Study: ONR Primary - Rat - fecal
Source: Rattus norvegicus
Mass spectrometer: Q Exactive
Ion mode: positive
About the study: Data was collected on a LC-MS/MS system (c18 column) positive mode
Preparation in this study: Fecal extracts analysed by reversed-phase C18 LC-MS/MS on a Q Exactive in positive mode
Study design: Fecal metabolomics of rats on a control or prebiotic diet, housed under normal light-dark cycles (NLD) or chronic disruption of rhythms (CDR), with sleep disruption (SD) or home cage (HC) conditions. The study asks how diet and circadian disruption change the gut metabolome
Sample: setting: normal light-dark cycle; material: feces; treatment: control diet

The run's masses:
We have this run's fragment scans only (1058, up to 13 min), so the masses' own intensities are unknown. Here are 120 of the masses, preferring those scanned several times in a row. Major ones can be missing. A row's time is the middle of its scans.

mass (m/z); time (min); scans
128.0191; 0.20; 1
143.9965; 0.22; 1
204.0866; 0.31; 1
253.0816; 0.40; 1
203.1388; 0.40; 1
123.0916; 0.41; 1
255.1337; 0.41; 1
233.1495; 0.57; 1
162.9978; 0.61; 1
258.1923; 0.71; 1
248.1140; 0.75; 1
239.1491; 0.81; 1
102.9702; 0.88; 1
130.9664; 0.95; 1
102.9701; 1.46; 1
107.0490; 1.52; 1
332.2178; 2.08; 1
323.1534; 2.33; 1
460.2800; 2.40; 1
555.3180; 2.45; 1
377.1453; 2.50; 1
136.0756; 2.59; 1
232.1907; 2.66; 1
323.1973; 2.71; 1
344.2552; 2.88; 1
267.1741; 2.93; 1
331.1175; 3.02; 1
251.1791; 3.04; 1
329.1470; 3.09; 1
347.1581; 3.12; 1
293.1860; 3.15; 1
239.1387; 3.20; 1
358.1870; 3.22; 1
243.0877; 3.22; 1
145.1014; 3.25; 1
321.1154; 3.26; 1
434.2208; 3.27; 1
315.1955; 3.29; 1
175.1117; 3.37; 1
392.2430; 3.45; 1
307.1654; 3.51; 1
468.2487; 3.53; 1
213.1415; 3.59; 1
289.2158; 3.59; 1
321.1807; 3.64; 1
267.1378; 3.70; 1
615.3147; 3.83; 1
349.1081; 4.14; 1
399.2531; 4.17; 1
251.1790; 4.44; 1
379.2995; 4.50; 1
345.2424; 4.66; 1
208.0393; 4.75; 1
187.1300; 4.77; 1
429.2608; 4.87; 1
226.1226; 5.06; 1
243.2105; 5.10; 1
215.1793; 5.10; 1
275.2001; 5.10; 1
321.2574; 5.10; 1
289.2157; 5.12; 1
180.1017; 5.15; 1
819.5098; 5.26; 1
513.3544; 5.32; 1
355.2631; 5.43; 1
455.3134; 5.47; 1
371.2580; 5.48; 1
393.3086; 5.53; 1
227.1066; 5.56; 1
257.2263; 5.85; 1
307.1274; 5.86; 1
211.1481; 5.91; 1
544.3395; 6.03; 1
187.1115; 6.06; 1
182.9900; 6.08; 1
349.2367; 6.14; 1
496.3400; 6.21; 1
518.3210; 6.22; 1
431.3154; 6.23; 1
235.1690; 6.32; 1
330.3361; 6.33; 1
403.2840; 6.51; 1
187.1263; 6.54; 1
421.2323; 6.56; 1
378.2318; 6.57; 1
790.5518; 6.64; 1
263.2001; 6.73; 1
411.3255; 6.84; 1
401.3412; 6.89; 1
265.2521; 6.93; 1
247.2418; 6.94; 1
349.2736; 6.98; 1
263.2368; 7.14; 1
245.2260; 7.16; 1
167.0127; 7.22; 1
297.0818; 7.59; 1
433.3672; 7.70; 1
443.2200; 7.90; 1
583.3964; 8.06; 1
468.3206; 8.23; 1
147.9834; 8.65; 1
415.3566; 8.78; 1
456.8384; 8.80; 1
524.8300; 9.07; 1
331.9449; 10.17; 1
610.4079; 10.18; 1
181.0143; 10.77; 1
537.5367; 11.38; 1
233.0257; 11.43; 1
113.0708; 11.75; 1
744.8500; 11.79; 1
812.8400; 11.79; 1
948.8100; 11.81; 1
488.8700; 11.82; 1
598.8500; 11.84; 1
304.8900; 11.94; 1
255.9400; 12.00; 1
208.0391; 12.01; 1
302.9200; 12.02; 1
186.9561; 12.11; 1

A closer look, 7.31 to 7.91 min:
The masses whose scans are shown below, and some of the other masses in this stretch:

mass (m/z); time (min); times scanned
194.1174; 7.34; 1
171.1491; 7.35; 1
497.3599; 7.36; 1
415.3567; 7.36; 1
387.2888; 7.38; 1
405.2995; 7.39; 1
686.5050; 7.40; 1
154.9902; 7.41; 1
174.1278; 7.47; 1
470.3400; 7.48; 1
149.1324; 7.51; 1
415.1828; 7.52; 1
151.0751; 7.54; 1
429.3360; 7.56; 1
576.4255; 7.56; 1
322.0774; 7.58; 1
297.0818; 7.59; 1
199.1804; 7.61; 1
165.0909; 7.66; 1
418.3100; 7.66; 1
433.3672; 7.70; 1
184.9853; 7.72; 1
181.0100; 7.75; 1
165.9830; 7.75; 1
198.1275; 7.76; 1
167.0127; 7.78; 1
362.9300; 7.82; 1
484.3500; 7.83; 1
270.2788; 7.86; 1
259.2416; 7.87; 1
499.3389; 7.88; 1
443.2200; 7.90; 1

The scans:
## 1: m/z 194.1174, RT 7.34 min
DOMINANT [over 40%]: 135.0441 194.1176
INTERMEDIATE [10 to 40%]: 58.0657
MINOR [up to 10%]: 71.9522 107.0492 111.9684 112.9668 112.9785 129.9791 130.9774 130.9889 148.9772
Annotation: C11H16NO2+; most likely C11H16NO2 as [M]+. No structure assigned.
Chance of each structure for C11H16NO2 [M]+: (4-carboxyphenyl)methyl-trimethylazanium, C[N+](C)(C)Cc1ccc(C(=O)O)cc1, p=48%; (3-carboxyphenyl)methyl-trimethylazanium, C[N+](C)(C)Cc1cccc(C(=O)O)c1, p=3%; something else, p=49%
Annotated peaks: 58.0657 = C3H8N+ (C8H8O2 lost); 107.0492 = C7H7O+ (C4H9NO lost); 135.0441 = C8H7O2+ (C3H9N lost); 194.1176 = C11H16NO2+ (precursor)

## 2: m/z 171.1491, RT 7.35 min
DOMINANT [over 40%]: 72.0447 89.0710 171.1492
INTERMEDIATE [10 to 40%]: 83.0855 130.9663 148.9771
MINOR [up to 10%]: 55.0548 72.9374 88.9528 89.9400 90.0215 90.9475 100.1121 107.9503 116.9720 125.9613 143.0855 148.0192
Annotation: Tentatively 3-Cyclohexyl-1,1-dimethylurea, CN(C)C(=O)NC1CCCCC1 (C9H18N2O, [M+H]+).
Chance of each structure for C9H18N2O [M+H]+: 3-Cyclohexyl-1,1-dimethylurea, CN(C)C(=O)NC1CCCCC1, p=58%; something else, p=42%
Annotated peaks: 55.0548 = C4H7+ (C5H12N2O lost); 72.0447 = C3H6NO+ (C6H13N lost); 83.0855 = C6H11+ (C3H8N2O lost); 89.0710 = C3H9N2O+ (C6H10 lost); 171.1492 = C9H19N2O+ (precursor)

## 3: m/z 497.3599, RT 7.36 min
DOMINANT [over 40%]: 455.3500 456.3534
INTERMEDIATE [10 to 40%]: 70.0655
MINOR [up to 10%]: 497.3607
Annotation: Neutral losses: C2H2O to 455.3500. Low-mass fragments fit 70.0655 C4H8N+. No confident formula. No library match.

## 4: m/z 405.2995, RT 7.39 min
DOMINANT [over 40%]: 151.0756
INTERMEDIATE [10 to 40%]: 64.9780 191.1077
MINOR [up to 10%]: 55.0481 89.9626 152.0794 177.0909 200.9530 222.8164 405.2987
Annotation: [M+H]+ of C25H40O4; a weak lead is 11'-Carboxy-gamma-chromanol, Cc1c(O)cc2c(c1C)OC(C)(CCCC(C)CCCC(C)CCC(=O)O)CC2 or something close to it. Class: Prenol lipids.
Annotated peaks: 151.0756 = C9H11O2+; 177.0909 = C11H13O2+; 191.1077 = C12H15O2+; 405.2987 = C25H41O4+ (precursor)

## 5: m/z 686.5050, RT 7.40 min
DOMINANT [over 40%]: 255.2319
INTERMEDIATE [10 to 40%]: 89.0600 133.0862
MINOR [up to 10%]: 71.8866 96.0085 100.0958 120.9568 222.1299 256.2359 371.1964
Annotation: [M+NH4]+ of C34H68O12; a weak lead is CCCCCCCCCCCCCC(=O)OCCOCCOCCOCCOCCOCCOCCOCCOCCOCCO or something close to it. Class: Fatty Acyls.
Annotated peaks: 89.0600 = C4H9O2+; 133.0862 = C6H13O3+; 255.2319 = C16H31O2+

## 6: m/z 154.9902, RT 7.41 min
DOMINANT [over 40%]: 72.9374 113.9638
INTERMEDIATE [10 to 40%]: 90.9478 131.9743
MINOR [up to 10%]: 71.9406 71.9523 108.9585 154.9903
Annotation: Likely inorganic or metal-containing ion.

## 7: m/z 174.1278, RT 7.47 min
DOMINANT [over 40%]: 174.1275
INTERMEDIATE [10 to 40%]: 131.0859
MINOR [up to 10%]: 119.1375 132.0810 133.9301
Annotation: Tentatively MPTP, CN1CC=C(c2ccccc2)CC1 (C12H15N, [M+H]+).
Chance of each structure: MPTP, CN1CC=C(c2ccccc2)CC1 as [M+H]+, p=51%; 2,5-dimethyl-3-phenylpyrrolidin-3-ol, CC1CC(O)(c2ccccc2)C(C)N1 as [M+H-H2O]+, p=6%; 1,3,4,7-tetramethyl-1H-isoindole, CC1=NC(C)c2c(C)ccc(C)c21 as [M+H]+, p=5%; something else, p=38%
Annotated peaks: 131.0859 = C10H11+ (C2H5N lost); 132.0810 = C9H10N+ (C3H6 lost); 174.1275 = C12H16N+ (precursor)

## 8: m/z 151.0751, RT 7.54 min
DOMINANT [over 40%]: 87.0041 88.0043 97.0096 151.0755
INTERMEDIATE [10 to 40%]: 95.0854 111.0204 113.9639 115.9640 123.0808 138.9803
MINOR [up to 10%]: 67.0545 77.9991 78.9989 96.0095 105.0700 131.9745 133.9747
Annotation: Composition C9H11O2+; not identified further. A better scan would help confirm this. Much of the strong signal is not assigned to this ion.

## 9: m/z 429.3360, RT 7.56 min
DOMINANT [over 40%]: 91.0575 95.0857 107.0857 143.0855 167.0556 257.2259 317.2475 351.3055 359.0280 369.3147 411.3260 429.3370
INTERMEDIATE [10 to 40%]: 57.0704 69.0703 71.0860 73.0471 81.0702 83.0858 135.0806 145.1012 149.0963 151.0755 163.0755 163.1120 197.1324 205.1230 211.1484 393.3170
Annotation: Composition C28H45O3+; not identified further.
Annotated peaks: 57.0704 = C4H9+; 69.0703 = C5H9+; 71.0860 = C5H11+; 81.0702 = C6H9+; 83.0858 = C6H11+; 95.0857 = C7H11+; 107.0857 = C8H11+; 135.0806 = C9H11O+; 143.0855 = C11H11+; 145.1012 = C11H13+; 149.0963 = C10H13O+; 151.0755 = C9H11O2+; 163.0755 = C10H11O2+; 163.1120 = C11H15O+; 197.1324 = C15H17+; 205.1230 = C13H17O2+; 211.1484 = C16H19+; 257.2259 = C19H29+ (C9H16O3 lost); 317.2475 = C21H33O2+ (C7H12O lost); 351.3055 = C26H39+ (C2H6O3 lost); 369.3147 = C26H41O+ (C2H4O2 lost); 393.3170 = C28H41O+ (2 H2O lost); 411.3260 = C28H43O2+ (H2O lost); 429.3370 = C28H45O3+ (precursor)

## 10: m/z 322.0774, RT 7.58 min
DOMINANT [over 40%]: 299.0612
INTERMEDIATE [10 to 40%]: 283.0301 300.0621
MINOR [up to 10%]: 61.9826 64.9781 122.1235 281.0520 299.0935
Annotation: Likely siloxane background ion.

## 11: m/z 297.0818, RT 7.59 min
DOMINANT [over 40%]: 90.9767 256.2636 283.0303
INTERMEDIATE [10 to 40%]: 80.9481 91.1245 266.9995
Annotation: Likely metal adduct ion. A better scan would help confirm this.

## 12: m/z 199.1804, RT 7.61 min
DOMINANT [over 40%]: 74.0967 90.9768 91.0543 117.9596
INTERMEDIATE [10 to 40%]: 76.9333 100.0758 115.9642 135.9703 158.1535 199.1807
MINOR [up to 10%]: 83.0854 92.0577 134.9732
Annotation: C11H23N2O+; most likely C11H22N2O as [M+H]+. No structure assigned.

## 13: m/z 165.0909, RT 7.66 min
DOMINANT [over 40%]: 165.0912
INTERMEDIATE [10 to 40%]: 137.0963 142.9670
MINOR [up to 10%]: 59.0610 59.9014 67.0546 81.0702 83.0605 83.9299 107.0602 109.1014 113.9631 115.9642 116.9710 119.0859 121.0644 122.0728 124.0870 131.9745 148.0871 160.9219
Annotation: C10H13O2+; most likely C10H12O2 as [M+H]+. No structure assigned.

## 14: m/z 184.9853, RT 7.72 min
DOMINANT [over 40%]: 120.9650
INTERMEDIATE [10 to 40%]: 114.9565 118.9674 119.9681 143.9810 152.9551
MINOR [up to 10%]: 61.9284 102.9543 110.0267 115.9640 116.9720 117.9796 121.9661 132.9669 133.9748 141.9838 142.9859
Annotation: Likely inorganic or metal-containing ion.

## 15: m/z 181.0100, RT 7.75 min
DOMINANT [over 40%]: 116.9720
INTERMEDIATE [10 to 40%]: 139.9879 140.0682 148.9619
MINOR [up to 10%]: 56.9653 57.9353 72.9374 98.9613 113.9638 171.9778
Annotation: Likely inorganic or metal-containing ion.

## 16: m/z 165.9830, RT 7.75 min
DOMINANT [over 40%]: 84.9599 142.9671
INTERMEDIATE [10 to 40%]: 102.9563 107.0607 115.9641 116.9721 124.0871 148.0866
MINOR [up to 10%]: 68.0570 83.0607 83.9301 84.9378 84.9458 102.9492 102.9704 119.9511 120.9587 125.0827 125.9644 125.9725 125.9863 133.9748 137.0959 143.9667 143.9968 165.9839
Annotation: Likely inorganic or metal-containing ion.

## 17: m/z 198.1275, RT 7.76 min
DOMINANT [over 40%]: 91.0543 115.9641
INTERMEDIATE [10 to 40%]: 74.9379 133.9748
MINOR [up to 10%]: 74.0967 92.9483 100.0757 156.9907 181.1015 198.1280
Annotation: Composition C14H16N+; not identified further. Much of the strong signal is not assigned to this ion.

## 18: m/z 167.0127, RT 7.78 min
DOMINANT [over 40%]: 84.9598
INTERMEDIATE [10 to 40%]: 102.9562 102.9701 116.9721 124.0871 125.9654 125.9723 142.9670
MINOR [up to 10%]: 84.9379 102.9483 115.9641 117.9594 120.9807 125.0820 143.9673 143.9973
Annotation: Likely inorganic or metal-containing ion.

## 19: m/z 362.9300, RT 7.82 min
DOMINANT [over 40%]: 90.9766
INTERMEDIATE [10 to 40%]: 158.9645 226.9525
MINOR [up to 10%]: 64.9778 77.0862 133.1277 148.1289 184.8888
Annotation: Likely salt cluster ion.

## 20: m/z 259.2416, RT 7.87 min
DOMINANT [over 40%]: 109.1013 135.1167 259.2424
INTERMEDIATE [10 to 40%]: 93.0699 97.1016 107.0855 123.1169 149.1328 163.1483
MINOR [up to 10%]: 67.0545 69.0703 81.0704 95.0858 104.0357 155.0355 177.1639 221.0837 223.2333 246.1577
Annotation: Composition C19H31+; not identified further.
Annotated peaks: 67.0545 = C5H7+ (C14H24 lost); 69.0703 = C5H9+ (C14H22 lost); 81.0704 = C6H9+ (C13H22 lost); 93.0699 = C7H9+ (C12H22 lost); 95.0858 = C7H11+ (C12H20 lost); 97.1016 = C7H13+ (C12H18 lost); 107.0855 = C8H11+ (C11H20 lost); 109.1013 = C8H13+ (C11H18 lost); 123.1169 = C9H15+ (C10H16 lost); 135.1167 = C10H15+ (C9H16 lost); 149.1328 = C11H17+ (C8H14 lost); 163.1483 = C12H19+ (C7H12 lost); 177.1639 = C13H21+ (C6H10 lost); 259.2424 = C19H31+ (precursor)

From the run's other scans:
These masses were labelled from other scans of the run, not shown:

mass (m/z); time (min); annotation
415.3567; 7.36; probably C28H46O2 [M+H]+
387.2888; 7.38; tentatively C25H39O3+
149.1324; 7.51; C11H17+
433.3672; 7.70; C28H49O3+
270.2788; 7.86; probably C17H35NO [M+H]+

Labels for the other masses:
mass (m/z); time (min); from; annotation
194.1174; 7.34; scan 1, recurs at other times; probably C11H16NO2 [M]+ (perhaps background, or a peak's tail)
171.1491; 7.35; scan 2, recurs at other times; tentatively 3-Cyclohexyl-1,1-dimethylurea, C9H18N2O [M+H]+ (perhaps background, or a peak's tail)
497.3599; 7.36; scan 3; unknown
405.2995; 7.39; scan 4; tentatively 11'-Carboxy-gamma-chromanol or an isomer, C25H40O4 [M+H]+
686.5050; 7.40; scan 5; tentatively CCCCCCCCCCCCCC(=O)OCCOCCOCCOCCOCCOCCOCCOCCOCCOCCO or an isomer, C34H68O12 [M+NH4]+, usually a lab contaminant
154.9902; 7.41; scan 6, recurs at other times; probably an inorganic or metal-containing ion (perhaps background, or a peak's tail)
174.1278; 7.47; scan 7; tentatively MPTP, C12H15N [M+H]+
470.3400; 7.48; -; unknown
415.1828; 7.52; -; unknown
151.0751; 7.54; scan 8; probably C9H11O2+ (the spectrum may be mixed)
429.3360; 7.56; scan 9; C28H45O3+
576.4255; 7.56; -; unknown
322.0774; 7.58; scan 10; probably a siloxane background ion
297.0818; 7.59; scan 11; probably a metal adduct ion
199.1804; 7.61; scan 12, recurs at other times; probably C11H22N2O [M+H]+ (perhaps background, or a peak's tail)
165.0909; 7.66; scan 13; probably C10H12O2 [M+H]+
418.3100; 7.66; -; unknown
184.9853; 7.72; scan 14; probably an inorganic or metal-containing ion
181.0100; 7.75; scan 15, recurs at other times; probably an inorganic or metal-containing ion (perhaps background, or a peak's tail)
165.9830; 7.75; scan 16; probably an inorganic or metal-containing ion
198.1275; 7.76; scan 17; probably C14H16N+ (the spectrum may be mixed)
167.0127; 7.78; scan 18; probably an inorganic or metal-containing ion
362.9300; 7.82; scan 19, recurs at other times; probably a salt cluster ion (perhaps background, or a peak's tail)
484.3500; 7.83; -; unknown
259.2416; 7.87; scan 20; C19H31+
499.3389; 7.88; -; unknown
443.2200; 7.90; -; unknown